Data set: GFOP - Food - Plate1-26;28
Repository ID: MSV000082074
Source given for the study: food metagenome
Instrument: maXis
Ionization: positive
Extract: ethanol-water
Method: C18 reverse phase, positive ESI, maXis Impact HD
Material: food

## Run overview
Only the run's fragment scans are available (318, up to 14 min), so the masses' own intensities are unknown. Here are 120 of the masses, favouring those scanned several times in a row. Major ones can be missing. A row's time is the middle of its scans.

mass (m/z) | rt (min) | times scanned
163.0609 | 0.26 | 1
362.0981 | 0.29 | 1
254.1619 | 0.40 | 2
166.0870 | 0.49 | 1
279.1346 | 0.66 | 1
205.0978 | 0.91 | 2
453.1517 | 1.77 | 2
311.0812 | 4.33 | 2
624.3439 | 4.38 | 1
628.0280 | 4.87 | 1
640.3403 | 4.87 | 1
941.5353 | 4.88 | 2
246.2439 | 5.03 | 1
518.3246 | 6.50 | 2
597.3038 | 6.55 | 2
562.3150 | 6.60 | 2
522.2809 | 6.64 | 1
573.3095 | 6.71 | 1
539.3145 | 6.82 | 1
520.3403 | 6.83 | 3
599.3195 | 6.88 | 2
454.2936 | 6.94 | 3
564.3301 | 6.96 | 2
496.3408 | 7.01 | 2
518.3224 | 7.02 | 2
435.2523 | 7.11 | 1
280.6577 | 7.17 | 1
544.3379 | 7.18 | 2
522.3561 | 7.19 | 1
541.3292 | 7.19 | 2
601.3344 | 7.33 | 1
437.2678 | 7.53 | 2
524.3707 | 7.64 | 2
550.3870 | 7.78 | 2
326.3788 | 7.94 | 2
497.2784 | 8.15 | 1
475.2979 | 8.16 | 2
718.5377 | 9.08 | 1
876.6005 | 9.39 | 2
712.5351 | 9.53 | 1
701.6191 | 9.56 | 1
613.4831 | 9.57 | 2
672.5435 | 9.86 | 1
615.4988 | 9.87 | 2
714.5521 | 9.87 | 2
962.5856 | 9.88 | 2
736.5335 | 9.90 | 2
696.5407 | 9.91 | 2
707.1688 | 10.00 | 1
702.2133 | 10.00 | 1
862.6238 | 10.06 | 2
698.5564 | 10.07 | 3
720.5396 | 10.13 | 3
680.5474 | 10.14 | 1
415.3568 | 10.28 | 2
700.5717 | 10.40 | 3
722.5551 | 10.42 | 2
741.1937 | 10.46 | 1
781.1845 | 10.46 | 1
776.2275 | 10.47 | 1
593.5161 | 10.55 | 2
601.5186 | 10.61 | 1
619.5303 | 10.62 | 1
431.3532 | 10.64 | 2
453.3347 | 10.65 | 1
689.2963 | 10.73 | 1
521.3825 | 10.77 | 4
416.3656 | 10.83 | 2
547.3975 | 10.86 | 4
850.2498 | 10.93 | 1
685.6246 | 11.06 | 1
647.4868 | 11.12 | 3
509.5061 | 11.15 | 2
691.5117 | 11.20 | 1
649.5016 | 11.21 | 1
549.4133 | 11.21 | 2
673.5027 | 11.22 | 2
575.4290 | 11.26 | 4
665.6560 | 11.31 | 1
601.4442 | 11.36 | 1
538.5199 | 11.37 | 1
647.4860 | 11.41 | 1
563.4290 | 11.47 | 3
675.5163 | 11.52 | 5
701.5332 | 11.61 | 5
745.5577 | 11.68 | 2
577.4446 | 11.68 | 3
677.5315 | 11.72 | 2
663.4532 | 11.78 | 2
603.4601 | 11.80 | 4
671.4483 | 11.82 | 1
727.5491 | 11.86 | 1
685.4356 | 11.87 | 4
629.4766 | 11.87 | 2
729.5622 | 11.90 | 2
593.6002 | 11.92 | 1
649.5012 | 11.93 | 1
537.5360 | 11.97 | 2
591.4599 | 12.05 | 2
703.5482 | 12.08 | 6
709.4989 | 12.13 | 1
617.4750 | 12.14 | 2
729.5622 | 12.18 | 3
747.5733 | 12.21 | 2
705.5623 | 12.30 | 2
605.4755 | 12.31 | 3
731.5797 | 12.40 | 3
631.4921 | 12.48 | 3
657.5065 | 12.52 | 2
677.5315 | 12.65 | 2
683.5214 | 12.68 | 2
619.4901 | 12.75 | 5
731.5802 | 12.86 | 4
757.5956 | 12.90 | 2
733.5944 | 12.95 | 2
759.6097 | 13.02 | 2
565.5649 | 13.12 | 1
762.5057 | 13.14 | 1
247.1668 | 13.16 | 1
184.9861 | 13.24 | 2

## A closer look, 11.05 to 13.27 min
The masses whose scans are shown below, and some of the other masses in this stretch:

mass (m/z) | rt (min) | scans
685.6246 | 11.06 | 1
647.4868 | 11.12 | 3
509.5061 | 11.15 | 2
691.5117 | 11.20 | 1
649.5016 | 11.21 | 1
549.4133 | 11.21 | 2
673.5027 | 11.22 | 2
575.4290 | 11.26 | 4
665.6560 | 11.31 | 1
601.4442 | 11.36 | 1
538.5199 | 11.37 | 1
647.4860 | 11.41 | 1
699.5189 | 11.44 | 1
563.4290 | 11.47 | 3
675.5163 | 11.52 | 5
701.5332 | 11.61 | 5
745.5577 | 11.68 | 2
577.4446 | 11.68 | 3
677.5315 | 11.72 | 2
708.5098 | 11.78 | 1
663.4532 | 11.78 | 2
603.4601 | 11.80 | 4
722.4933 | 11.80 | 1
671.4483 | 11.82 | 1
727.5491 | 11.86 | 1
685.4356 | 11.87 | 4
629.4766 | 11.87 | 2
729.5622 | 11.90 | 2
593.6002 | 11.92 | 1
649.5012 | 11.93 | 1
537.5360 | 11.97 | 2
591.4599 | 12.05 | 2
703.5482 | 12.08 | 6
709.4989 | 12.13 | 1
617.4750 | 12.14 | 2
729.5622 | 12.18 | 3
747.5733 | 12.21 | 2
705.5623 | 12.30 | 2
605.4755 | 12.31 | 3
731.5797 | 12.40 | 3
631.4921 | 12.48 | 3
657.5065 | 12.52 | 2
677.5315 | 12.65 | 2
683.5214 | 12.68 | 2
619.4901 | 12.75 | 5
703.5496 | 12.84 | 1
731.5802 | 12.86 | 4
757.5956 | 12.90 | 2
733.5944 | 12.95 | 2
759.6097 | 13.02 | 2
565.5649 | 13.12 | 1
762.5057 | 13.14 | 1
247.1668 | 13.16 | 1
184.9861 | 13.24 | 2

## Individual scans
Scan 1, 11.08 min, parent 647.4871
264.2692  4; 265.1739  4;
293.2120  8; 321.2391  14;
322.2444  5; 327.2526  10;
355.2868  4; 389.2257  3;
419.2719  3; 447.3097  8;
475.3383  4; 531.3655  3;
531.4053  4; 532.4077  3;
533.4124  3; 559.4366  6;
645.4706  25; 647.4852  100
Ion formula probably C37H68NaO7+.

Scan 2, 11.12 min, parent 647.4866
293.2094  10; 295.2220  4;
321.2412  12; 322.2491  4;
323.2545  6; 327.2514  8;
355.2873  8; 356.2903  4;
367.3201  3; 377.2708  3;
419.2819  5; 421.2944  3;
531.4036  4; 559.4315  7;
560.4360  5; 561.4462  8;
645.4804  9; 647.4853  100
Ion formula probably C37H68NaO7+. (p = 0.76).
Assigned peaks:
- 293.2094 C16H30NaO3+
- 321.2412 C18H34NaO3+
- 327.2514 C17H36NaO4+
- 367.3201 C21H44NaO3+
- 419.2819 C23H40NaO5+
- 421.2944 C23H42NaO5+
- 531.4036 C31H56NaO5+ (C6H12O2 lost)
- 647.4853 C37H68NaO7+ precursor

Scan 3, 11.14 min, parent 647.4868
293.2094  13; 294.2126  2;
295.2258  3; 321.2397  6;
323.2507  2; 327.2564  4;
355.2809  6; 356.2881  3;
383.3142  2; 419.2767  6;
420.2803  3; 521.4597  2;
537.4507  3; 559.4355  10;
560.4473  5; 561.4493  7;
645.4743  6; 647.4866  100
Ion formula probably C37H68NaO7+.
Assigned peaks:
- 293.2094 C16H30NaO3+
- 295.2258 C16H32NaO3+
- 327.2564 C19H35O4+
- 383.3142 C21H44NaO4+
- 419.2767 C23H40NaO5+
- 537.4507 C31H62NaO5+ (C6H6O2 lost)
- 561.4493 C33H62NaO5+ (C4H6O2 lost)
- 647.4866 C37H68NaO7+ precursor

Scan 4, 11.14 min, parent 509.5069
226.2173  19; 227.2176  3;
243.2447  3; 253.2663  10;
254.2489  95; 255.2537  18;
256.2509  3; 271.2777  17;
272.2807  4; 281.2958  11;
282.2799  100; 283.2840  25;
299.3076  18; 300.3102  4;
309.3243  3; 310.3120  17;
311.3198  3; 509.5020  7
Tentatively N-[2-(tetradecanoylamino)ethyl]hexadecanamide, CCCCCCCCCCCCCCCC(=O)NCCNC(=O)CCCCCCCCCCCCC or a related isomer (C32H64N2O2, [M+H]+). (p = 0.50). Likely class: Fatty Acyls.
Assigned peaks:
- 226.2173 C14H28NO+
- 253.2663 C16H33N2+
- 254.2489 C16H32NO+
- 271.2777 C16H35N2O+
- 281.2958 C18H37N2+
- 282.2799 C18H36NO+
- 299.3076 C18H39N2O+
- 310.3120 C20H40NO+ (C12H25NO lost)
- 509.5020 C32H65N2O2+ precursor

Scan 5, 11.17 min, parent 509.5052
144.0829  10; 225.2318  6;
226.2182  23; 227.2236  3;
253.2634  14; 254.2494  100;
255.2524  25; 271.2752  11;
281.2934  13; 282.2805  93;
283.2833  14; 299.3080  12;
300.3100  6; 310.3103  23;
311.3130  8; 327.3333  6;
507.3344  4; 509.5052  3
Tentatively N-[2-(tetradecanoylamino)ethyl]hexadecanamide, CCCCCCCCCCCCCCCC(=O)NCCNC(=O)CCCCCCCCCCCCC or a related isomer (C32H64N2O2, [M+H]+). (p = 0.50). Likely class: Fatty Acyls.
Assigned peaks:
- 226.2182 C14H28NO+
- 254.2494 C16H32NO+
- 271.2752 C16H35N2O+
- 282.2805 C18H36NO+
- 299.3080 C18H39N2O+
- 310.3103 C20H40NO+ (C12H25NO lost)
- 509.5052 C32H65N2O2+ precursor

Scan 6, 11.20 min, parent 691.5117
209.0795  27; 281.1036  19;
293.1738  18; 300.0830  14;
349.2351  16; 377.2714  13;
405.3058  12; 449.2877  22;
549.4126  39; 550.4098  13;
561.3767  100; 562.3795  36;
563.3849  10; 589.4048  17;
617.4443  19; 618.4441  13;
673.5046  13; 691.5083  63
Precursor loses H2O to 673.5046. No confident formula. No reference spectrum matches.

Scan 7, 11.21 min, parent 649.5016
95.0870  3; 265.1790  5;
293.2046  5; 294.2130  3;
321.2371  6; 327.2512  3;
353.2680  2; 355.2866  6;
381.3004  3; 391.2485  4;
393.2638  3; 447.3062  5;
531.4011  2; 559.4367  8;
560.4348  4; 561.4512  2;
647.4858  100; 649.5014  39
Ion formula probably C37H70NaO7+. This ion alone may not settle the call.

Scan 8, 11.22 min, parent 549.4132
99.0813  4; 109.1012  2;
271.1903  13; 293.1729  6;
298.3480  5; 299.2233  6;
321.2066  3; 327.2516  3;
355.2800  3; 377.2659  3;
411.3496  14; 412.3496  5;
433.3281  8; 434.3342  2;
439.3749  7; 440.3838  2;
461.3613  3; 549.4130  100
Likely formula C31H58O6 ([M+Na]+, ion C31H58NaO6+). (p = 0.98). Likely class: Glycerolipids.
Assigned peaks:
- 99.0813 C6H11O+
- 109.1012 C8H13+
- 293.1729 C15H26NaO4+
- 321.2066 C17H30NaO4+
- 327.2516 C17H36NaO4+
- 377.2659 C21H38NaO4+ (C10H20O2 lost)
- 461.3613 C27H50NaO4+ (C4H8O2 lost)
- 549.4130 C31H58NaO6+ precursor

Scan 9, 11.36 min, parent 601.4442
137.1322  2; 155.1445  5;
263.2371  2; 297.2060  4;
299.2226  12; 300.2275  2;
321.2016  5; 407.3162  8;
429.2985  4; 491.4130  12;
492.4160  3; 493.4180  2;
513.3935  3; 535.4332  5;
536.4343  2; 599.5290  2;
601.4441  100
Ion formula probably C35H62NaO6+.
Assigned peaks:
- 155.1445 C10H19O+
- 429.2985 C25H42NaO4+ (C10H20O2 lost)
- 535.4332 C31H60NaO5+ (C4H2O lost)
- 601.4441 C35H62NaO6+ precursor

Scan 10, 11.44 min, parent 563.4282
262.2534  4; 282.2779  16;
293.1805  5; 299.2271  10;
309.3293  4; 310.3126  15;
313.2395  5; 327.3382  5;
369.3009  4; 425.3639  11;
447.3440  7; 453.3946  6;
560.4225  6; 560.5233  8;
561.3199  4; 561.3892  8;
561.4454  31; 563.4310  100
The ion is C32H60NaO6+. This scan alone may not settle the call.

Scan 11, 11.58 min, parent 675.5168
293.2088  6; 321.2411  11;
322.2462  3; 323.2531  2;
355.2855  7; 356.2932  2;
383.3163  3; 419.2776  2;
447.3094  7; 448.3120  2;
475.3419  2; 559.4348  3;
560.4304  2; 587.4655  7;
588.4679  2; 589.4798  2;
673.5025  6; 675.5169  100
Ion formula probably C39H72NaO7+.
Assigned peaks:
- 293.2088 C16H30NaO3+
- 321.2411 C18H34NaO3+
- 419.2776 C23H40NaO5+
- 447.3094 C25H44NaO5+
- 475.3419 C27H48NaO5+
- 559.4348 C33H60NaO5+ (C6H12O2 lost)
- 587.4655 C35H64NaO5+ (C4H8O2 lost)
- 589.4798 C35H66NaO5+ (C4H6O2 lost)
- 675.5169 C39H72NaO7+ precursor

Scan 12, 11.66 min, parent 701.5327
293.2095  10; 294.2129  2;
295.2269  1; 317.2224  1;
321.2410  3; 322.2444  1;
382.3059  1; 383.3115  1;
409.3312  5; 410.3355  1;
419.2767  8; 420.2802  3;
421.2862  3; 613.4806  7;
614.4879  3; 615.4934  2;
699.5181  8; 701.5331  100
Ion formula probably C41H74NaO7+.
Assigned peaks:
- 293.2095 C16H30NaO3+
- 321.2410 C18H34NaO3+
- 419.2767 C23H40NaO5+
- 613.4806 C37H66NaO5+ (C4H8O2 lost)
- 701.5331 C41H74NaO7+ precursor

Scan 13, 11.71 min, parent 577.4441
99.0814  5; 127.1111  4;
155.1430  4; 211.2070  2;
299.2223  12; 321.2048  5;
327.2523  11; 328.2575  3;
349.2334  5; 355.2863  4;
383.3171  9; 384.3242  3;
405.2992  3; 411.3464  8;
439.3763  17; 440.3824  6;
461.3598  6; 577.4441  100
Ion formula probably C33H62NaO6+.
Assigned peaks:
- 99.0814 C6H11O+
- 155.1430 C10H19O+
- 211.2070 C14H27O+
- 321.2048 C17H30NaO4+
- 327.2523 C17H36NaO4+
- 405.2992 C23H42NaO4+ (C10H20O2 lost)
- 411.3464 C23H48NaO4+ (C10H14O2 lost)
- 439.3763 C25H52NaO4+ (C8H10O2 lost)
- 461.3598 C27H50NaO4+ (C6H12O2 lost)
- 577.4441 C33H62NaO6+ precursor

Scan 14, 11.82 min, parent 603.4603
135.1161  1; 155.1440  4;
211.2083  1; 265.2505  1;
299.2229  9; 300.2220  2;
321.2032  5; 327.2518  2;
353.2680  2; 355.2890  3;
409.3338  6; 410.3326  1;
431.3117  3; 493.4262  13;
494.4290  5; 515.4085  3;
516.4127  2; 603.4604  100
Ion formula probably C35H64NaO6+.
Assigned peaks:
- 155.1440 C10H19O+
- 211.2083 C14H27O+
- 265.2505 C16H34NaO+
- 327.2518 C17H36NaO4+
- 353.2680 C19H38NaO4+
- 355.2890 C21H39O4+
- 515.4085 C31H56NaO4+ (C4H8O2 lost)
- 603.4604 C35H64NaO6+ precursor

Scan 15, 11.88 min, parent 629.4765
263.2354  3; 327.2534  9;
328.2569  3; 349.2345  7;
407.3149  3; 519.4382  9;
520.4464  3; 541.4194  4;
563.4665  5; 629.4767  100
Ion formula probably C37H66NaO6+.
Assigned peaks:
- 263.2354 C16H32NaO+
- 407.3149 C23H44NaO4+
- 519.4382 C31H60NaO4+ (C6H6O2 lost)
- 563.4665 C33H64NaO5+ (C4H2O lost)
- 629.4767 C37H66NaO6+ precursor

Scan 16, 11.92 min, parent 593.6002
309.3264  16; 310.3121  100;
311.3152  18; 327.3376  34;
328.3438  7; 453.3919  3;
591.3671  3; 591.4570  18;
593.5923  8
Likely CCCCCCCCCCCCCCCCCC(=O)NCCNC(=O)CCCCCCCCCCCCCCCCC or a close isomer (C38H76N2O2, [M+H]+). (p = 0.75). Likely class: Fatty Acyls.
Assigned peaks:
- 309.3264 C20H41N2+
- 310.3121 C20H40NO+
- 327.3376 C20H43N2O+

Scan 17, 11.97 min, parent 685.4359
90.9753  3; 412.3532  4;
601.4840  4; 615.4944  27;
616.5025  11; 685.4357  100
Ion formula probably C42H63NaO4P+. This ion alone may not settle the call.

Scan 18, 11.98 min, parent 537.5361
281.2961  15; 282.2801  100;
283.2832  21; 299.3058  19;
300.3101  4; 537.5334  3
Tentatively N-[2-(hexadecanoylamino)ethyl]hexadecanamide, CCCCCCCCCCCCCCCC(=O)NCCNC(=O)CCCCCCCCCCCCCCC or a related isomer (C34H68N2O2, [M+H]+). (p = 0.68). Likely class: Fatty Acyls.
Assigned peaks:
- 281.2961 C18H37N2+
- 282.2801 C18H36NO+
- 299.3058 C18H39N2O+
- 537.5334 C34H69N2O2+ precursor

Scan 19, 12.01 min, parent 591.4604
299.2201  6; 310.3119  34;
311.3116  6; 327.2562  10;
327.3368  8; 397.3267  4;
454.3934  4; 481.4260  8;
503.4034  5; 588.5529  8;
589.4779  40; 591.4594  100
Ion formula probably C34H64NaO6+. This scan alone may not settle the call.

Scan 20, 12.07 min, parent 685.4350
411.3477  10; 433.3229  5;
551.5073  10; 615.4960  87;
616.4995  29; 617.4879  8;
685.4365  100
Reads as siloxane background ion. This scan alone may not settle the call. (p = 0.92)

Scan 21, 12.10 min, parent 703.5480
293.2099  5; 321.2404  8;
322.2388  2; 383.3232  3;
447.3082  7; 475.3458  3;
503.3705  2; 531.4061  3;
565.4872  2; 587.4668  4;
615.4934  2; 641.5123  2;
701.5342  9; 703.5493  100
Ion formula probably C41H76NaO7+. (p = 0.59).
Assigned peaks:
- 293.2099 C16H30NaO3+
- 321.2404 C18H34NaO3+
- 447.3082 C25H44NaO5+
- 475.3458 C27H48NaO5+
- 503.3705 C29H52NaO5+
- 531.4061 C31H56NaO5+ (C10H20O2 lost)
- 587.4668 C35H64NaO5+ (C6H12O2 lost)
- 641.5123 C39H70NaO5+ (C2H6O2 lost)
- 703.5493 C41H76NaO7+ precursor

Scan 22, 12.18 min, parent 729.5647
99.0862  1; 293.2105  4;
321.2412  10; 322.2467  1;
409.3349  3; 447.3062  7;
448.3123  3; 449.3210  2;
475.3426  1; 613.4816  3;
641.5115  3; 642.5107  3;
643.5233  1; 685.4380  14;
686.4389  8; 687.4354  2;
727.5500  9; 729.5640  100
Ion formula probably C43H78NaO7+.

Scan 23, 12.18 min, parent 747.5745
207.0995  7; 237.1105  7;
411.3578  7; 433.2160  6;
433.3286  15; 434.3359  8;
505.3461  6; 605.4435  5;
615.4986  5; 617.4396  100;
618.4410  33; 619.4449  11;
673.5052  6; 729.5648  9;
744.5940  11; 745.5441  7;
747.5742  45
Ion formula probably C43H80NaO8+. This ion alone may not settle the call. (p = 0.69).
Assigned peaks:
- 207.0995 C10H16NaO3+
- 237.1105 C11H18NaO4+
- 433.3286 C25H46NaO4+
- 605.4435 C34H62NaO7+ (C9H18O lost)
- 615.4986 C37H68NaO5+ (C6H12O3 lost)
- 617.4396 C35H62NaO7+ (C8H18O lost)
- 673.5052 C39H70NaO7+ (C4H10O lost)
- 729.5648 C43H78NaO7+ (H2O lost)
- 747.5742 C43H80NaO8+ precursor

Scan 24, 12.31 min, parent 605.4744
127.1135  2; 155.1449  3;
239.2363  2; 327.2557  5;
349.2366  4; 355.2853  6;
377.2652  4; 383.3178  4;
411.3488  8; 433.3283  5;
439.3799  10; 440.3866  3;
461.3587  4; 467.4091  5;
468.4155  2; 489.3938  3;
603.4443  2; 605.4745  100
Ion formula probably C35H66NaO6+.
Assigned peaks:
- 127.1135 C8H15O+
- 155.1449 C10H19O+
- 327.2557 C19H35O4+
- 349.2366 C19H34NaO4+
- 489.3938 C29H54NaO4+ (C6H12O2 lost)
- 605.4745 C35H66NaO6+ precursor

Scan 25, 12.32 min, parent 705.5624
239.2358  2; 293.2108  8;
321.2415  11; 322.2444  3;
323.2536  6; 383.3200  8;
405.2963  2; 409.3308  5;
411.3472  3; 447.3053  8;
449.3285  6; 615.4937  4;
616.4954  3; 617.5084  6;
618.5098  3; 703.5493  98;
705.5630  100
Ion formula probably C41H78NaO7+. This scan alone may not settle the call.

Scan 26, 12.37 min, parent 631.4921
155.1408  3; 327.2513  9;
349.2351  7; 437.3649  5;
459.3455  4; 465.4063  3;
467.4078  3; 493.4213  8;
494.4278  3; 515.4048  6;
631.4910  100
Ion formula probably C37H68NaO6+.
Assigned peaks:
- 327.2513 C17H36NaO4+
- 349.2351 C19H34NaO4+
- 459.3455 C27H48NaO4+ (C10H20O2 lost)
- 465.4063 C31H54NaO+ (C6H14O5 lost)
- 467.4078 C27H56NaO4+ (C10H12O2 lost)
- 631.4910 C37H68NaO6+ precursor

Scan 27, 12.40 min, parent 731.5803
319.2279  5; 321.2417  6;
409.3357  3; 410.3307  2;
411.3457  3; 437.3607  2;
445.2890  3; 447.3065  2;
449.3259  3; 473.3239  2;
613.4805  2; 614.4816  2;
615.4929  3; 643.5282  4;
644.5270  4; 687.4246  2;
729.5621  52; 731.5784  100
Tentative formulas, best first: C40H79N2O9+, score 0.43. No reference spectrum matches.

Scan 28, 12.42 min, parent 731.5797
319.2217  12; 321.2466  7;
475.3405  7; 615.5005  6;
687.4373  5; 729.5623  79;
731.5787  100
Tentative formulas, best first: C40H79N2O9+, score 0.13. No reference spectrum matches.

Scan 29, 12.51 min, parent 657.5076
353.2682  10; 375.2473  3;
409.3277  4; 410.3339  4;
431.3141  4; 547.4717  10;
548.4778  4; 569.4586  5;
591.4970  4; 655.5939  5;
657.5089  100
Likely formula C39H70O6 ([M+Na]+, ion C39H70NaO6+). (p = 0.88). Likely class: Glycerolipids. This scan alone may not settle the call.
Assigned peaks:
- 353.2682 C19H38NaO4+
- 431.3141 C25H44NaO4+
- 591.4970 C35H68NaO5+ (C4H2O lost)
- 657.5089 C39H70NaO6+ precursor

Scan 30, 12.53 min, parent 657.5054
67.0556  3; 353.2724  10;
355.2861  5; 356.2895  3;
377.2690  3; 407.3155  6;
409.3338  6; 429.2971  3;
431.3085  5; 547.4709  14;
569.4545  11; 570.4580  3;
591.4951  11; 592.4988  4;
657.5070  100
Likely formula C39H70O6 ([M+Na]+, ion C39H70NaO6+). (p = 0.93). Likely class: Glycerolipids.
Assigned peaks:
- 67.0556 C5H7+
- 353.2724 C21H37O4+
- 547.4709 C33H64NaO4+ (C6H6O2 lost)
- 569.4545 C35H62NaO4+ (C4H8O2 lost)
- 657.5070 C39H70NaO6+ precursor

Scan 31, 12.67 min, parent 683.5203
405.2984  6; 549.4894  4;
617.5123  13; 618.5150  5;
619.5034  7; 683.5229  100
Ion formula probably C41H72NaO6+.
Assigned peaks:
- 405.2984 C23H42NaO4+
- 617.5123 C37H70NaO5+ (C4H2O lost)
- 683.5229 C41H72NaO6+ precursor

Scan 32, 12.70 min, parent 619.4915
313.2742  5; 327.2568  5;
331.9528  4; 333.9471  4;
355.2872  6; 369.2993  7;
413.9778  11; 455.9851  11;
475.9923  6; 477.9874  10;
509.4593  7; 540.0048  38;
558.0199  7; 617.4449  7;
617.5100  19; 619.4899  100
The ion is C36H68NaO6+. This scan alone may not settle the call.

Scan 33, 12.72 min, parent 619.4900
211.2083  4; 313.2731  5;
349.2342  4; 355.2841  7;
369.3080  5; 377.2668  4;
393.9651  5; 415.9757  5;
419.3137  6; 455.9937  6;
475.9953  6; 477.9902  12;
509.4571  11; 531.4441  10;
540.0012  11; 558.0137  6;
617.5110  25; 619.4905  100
The ion is C36H68NaO6+.

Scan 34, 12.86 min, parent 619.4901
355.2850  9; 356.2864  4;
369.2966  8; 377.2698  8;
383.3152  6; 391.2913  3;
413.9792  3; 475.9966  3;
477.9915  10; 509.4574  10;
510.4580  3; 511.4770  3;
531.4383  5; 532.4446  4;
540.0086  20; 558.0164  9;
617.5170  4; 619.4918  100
The ion is C36H68NaO6+.

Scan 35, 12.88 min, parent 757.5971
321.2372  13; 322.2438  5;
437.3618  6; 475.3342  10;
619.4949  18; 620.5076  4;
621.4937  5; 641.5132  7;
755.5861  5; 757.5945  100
Ion formula probably C45H82NaO7+. This scan alone may not settle the call.

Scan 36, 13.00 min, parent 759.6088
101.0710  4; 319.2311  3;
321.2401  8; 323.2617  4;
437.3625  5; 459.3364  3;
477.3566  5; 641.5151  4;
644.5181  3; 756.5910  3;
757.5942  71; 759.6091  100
Tentative formulas, best first: C42H83N2O9+, score 0.12. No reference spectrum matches.

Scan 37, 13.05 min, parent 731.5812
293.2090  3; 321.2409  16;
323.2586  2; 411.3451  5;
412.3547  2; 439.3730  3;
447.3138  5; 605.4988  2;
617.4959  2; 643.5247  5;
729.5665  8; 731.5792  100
Ion formula probably C43H80NaO7+.
Assigned peaks:
- 293.2090 C16H30NaO3+
- 321.2409 C18H34NaO3+
- 411.3451 C23H48NaO4+
- 447.3138 C25H44NaO5+
- 731.5792 C43H80NaO7+ precursor

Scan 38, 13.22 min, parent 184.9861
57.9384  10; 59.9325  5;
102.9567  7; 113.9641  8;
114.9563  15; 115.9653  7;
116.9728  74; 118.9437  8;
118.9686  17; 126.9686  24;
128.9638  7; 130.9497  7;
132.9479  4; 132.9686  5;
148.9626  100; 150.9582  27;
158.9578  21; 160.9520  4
Reads as inorganic or metal-containing ion. (p = 0.80)

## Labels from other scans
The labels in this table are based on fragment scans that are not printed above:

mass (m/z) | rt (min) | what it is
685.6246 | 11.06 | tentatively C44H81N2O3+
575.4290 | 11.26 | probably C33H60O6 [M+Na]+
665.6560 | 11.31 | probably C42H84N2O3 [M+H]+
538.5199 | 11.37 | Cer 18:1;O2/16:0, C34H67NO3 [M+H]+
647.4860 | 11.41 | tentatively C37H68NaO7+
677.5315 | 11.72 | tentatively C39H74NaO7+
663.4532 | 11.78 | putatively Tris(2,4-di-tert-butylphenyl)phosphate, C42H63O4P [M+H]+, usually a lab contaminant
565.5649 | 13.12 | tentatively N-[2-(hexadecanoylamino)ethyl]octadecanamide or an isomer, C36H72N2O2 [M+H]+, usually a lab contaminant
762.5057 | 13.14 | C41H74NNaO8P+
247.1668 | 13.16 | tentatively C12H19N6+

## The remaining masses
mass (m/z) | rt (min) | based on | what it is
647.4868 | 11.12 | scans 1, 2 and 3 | tentatively C37H68NaO7+
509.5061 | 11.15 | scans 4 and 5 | tentatively N-[2-(tetradecanoylamino)ethyl]hexadecanamide or an isomer, C32H64N2O2 [M+H]+, usually a lab contaminant
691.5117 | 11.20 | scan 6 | no label
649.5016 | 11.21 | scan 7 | tentatively C37H70NaO7+
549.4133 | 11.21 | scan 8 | probably C31H58O6 [M+Na]+
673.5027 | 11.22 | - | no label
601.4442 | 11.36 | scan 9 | tentatively C35H62NaO6+
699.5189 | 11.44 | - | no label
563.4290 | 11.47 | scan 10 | probably C32H60NaO6+
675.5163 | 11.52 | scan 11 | tentatively C39H72NaO7+
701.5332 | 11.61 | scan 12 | tentatively C41H74NaO7+
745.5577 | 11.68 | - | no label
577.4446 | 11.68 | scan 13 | tentatively C33H62NaO6+
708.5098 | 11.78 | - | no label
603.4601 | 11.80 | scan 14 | tentatively C35H64NaO6+
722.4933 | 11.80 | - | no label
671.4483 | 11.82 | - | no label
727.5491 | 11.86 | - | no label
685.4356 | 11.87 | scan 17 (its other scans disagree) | tentatively C42H63NaO4P+
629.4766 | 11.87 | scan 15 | tentatively C37H66NaO6+
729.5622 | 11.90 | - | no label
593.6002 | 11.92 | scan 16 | likely CCCCCCCCCCCCCCCCCC(=O)NCCNC(=O)CCCCCCCCCCCCCCCCC or an isomer, C38H76N2O2 [M+H]+, usually a lab contaminant
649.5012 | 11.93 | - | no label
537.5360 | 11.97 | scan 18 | tentatively N-[2-(hexadecanoylamino)ethyl]hexadecanamide or an isomer, C34H68N2O2 [M+H]+, usually a lab contaminant
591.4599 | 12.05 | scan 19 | tentatively C34H64NaO6+
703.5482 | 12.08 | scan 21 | tentatively C41H76NaO7+
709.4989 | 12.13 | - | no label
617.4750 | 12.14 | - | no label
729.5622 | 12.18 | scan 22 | tentatively C43H78NaO7+
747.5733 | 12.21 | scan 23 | tentatively C43H80NaO8+
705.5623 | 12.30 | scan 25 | tentatively C41H78NaO7+
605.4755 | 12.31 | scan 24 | tentatively C35H66NaO6+
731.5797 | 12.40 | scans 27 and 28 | no label
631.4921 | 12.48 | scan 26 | tentatively C37H68NaO6+
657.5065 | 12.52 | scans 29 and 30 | probably C39H70O6 [M+Na]+
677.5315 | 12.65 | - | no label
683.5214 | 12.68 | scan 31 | tentatively C41H72NaO6+
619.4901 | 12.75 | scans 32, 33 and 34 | probably C36H68NaO6+
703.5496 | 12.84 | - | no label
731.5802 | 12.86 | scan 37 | tentatively C43H80NaO7+
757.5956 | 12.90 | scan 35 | tentatively C45H82NaO7+
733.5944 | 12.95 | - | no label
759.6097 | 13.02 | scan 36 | no label
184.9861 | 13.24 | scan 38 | probably an inorganic or metal-containing ion